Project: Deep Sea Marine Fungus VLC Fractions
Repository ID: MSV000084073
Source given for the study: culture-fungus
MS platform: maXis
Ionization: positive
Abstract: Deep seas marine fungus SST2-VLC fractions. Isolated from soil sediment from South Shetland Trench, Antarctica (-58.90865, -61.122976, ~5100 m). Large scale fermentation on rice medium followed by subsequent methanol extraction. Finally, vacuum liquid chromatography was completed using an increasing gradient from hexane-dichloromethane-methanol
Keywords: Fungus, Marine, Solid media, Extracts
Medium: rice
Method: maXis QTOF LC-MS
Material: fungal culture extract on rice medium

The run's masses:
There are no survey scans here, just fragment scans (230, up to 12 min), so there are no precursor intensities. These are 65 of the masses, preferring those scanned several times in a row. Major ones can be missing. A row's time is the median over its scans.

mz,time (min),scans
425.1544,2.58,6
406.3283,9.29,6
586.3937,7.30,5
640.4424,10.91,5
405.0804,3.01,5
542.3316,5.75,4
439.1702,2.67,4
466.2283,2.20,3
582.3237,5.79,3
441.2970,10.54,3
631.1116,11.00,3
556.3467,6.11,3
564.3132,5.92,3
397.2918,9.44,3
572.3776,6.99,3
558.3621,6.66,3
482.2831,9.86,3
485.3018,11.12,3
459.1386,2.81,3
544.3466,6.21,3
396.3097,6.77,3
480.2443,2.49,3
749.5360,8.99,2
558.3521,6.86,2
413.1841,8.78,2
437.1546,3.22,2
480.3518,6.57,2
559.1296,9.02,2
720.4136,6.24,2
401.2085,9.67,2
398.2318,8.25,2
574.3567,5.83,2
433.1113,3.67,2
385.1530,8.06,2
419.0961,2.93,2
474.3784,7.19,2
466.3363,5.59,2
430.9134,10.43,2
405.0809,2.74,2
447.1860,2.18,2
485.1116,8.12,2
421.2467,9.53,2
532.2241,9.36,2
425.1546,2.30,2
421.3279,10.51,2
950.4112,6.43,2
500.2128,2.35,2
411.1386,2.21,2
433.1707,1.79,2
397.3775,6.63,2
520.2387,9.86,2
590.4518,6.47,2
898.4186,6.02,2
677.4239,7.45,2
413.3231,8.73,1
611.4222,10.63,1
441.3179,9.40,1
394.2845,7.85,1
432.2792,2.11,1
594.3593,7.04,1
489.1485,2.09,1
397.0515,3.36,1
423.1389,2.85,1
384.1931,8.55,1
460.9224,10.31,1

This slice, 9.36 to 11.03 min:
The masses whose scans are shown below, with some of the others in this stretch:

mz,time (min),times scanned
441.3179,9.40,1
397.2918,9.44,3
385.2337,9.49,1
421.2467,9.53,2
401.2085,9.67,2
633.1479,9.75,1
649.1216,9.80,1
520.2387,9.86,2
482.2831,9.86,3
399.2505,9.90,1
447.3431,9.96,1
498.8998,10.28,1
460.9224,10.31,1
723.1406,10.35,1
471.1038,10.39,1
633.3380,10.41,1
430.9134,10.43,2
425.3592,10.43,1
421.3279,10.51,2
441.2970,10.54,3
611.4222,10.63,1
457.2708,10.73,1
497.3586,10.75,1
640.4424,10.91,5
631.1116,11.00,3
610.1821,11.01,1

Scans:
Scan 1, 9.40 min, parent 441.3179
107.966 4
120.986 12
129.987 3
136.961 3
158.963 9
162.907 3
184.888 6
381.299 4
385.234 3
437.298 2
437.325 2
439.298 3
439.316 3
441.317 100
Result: No formula scored well. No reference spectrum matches.

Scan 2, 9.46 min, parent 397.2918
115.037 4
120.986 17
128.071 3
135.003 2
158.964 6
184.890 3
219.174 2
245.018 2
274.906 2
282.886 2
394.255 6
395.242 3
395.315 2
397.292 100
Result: Small ions: 128.071 C6H10NO2+. No formula scored well. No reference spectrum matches.

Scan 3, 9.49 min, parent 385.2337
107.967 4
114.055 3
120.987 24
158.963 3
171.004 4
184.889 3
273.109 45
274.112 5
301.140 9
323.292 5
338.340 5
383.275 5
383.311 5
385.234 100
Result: Ion formula probably C22H34NaO4+. Confidence 0.58.
Peaks: m/z 385.234 C22H34NaO4+ (precursor); m/z 301.140 C16H22NaO4+; m/z 273.109 C14H18NaO4+
Ranked candidates for C22H34O4 [M+Na]+: Hexyl octyl phthalate, CCCCCCCCOC(=O)c1ccccc1C(=O)OCCCCCC, p=29%; 2-O-(2-ethylhexyl) 1-O-hexyl benzene-1,2-dicarboxylate, CCCCCCOC(=O)c1ccccc1C(=O)OCC(CC)CCCC, p=4%; none of these, p=67%

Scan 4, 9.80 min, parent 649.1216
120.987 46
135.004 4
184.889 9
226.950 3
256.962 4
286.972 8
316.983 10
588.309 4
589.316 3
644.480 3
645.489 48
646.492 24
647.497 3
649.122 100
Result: Reads as inorganic or metal-containing ion. Confidence 0.80.

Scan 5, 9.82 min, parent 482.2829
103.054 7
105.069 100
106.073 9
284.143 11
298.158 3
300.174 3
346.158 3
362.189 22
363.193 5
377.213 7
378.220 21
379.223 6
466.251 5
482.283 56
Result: [M+H]+ of C36H35N; a weak lead is N,4-bis(1-phenylethyl)-N-[4-(1-phenylethyl)phenyl]aniline, CC(c1ccccc1)c1ccc(N(c2ccc(C(C)c3ccccc3)cc2)C(C)c2ccccc2)cc1 or something close to it. Confidence 0.51.
Peaks: m/z 482.283 C36H36N+ (precursor); m/z 466.251 C35H32N+; m/z 378.220 C28H28N+; m/z 362.189 C27H24N+; m/z 284.143 C21H18N+; m/z 105.069 C8H9+; m/z 103.054 C8H7+
Ranked candidates for C36H35N [M+H]+: N,4-bis(1-phenylethyl)-N-[4-(1-phenylethyl)phenyl]aniline, CC(c1ccccc1)c1ccc(N(c2ccc(C(C)c3ccccc3)cc2)C(C)c2ccccc2)cc1, p=34%; none of these, p=66%

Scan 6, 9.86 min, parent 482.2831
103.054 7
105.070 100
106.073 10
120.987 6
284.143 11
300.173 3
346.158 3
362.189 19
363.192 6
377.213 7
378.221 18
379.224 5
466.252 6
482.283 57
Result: [M+H]+ of C36H35N; a weak lead is N,4-bis(1-phenylethyl)-N-[4-(1-phenylethyl)phenyl]aniline, CC(c1ccccc1)c1ccc(N(c2ccc(C(C)c3ccccc3)cc2)C(C)c2ccccc2)cc1 or something close to it. Confidence 0.51.
Peaks: m/z 482.283 C36H36N+ (precursor); m/z 466.252 C35H32N+; m/z 378.221 C28H28N+; m/z 362.189 C27H24N+; m/z 284.143 C21H18N+; m/z 105.070 C8H9+; m/z 103.054 C8H7+
Ranked candidates for C36H35N [M+H]+: N,4-bis(1-phenylethyl)-N-[4-(1-phenylethyl)phenyl]aniline, CC(c1ccccc1)c1ccc(N(c2ccc(C(C)c3ccccc3)cc2)C(C)c2ccccc2)cc1, p=34%; none of these, p=66%

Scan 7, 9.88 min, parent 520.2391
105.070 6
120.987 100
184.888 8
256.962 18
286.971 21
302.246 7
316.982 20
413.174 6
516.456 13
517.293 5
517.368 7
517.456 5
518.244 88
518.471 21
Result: Comes out with scan 5, and together they fit one molecule, C36H35N, as [M+H]+ there and [M+K]+ here. So this ion is probably C36H35KN+.

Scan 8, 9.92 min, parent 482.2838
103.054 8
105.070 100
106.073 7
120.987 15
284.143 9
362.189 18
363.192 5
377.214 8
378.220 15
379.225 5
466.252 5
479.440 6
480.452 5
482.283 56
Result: [M+H]+ of C36H35N; a weak lead is N,4-bis(1-phenylethyl)-N-[4-(1-phenylethyl)phenyl]aniline, CC(c1ccccc1)c1ccc(N(c2ccc(C(C)c3ccccc3)cc2)C(C)c2ccccc2)cc1 or something close to it. Confidence 0.51.
Peaks: m/z 482.283 C36H36N+ (precursor); m/z 466.252 C35H32N+; m/z 378.220 C28H28N+; m/z 362.189 C27H24N+; m/z 105.070 C8H9+; m/z 103.054 C8H7+
Ranked candidates for C36H35N [M+H]+: N,4-bis(1-phenylethyl)-N-[4-(1-phenylethyl)phenyl]aniline, CC(c1ccccc1)c1ccc(N(c2ccc(C(C)c3ccccc3)cc2)C(C)c2ccccc2)cc1, p=34%; none of these, p=66%

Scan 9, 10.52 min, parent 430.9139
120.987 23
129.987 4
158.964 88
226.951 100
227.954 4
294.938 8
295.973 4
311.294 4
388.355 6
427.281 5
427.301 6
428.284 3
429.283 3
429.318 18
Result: Reads as salt cluster ion. Confidence 0.80.

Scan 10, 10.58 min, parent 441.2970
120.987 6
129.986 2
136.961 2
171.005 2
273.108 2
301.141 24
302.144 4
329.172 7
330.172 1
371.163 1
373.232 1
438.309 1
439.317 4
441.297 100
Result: [M+Na]+ of C26H42O4; a weak lead is 1-O-heptyl 2-O-undecyl benzene-1,2-dicarboxylate, CCCCCCCCCCCOC(=O)c1ccccc1C(=O)OCCCCCCC or something close to it. Confidence 0.51. Class: Benzene and substituted derivatives.
Peaks: m/z 441.297 C26H42NaO4+ (precursor); m/z 329.172 C18H26NaO4+; m/z 301.141 C16H22NaO4+; m/z 273.108 C14H18NaO4+

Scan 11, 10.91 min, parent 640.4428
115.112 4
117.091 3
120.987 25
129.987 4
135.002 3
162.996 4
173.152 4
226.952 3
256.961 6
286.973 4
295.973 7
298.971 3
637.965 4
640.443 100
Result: Small ions: 117.091 C6H13O2+, 115.112 C7H15O+. No formula scored well. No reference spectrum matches.

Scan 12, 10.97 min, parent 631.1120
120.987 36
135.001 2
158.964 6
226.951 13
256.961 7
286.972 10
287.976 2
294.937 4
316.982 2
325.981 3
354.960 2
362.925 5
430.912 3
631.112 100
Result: Reads as inorganic or metal-containing ion. Confidence 0.80.

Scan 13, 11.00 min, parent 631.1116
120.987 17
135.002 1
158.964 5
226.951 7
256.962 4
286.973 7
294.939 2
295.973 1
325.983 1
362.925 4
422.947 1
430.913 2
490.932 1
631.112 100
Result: Reads as inorganic or metal-containing ion. Confidence 0.80.

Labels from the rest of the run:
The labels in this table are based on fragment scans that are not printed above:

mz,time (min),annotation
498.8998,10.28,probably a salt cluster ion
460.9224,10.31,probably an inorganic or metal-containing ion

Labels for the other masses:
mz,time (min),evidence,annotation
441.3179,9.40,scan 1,unassigned
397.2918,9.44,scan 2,unassigned
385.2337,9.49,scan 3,tentatively C22H34NaO4+
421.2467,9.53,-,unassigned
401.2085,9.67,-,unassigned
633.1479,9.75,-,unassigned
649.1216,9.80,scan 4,probably an inorganic or metal-containing ion
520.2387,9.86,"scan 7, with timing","probably [M+K]+ of the molecule that gives 482.2831 (C36H35N), usually a lab contaminant"
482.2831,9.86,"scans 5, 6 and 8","tentatively N,4-bis(1-phenylethyl)-N-[4-(1-phenylethyl)phenyl]aniline or an isomer, C36H35N [M+H]+, usually a lab contaminant"
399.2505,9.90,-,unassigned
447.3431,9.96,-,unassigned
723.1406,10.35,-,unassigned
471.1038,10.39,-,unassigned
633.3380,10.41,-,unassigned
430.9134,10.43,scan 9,probably a salt cluster ion
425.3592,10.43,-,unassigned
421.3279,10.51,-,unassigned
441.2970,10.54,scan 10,"tentatively 1-O-heptyl 2-O-undecyl benzene-1,2-dicarboxylate or an isomer, C26H42O4 [M+Na]+, usually a lab contaminant"
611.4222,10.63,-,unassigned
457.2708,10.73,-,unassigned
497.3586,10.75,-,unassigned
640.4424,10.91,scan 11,unassigned
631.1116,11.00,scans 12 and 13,probably an inorganic or metal-containing ion
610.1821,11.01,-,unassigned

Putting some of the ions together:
- At 9.86 min, 2 masses probably come from one molecule, tentatively N,4-bis(1-phenylethyl)-N-[4-(1-phenylethyl)phenyl]aniline or an isomer (C36H35N), usually a lab contaminant: 482.2831 [M+H]+ and 520.2387 [M+K]+.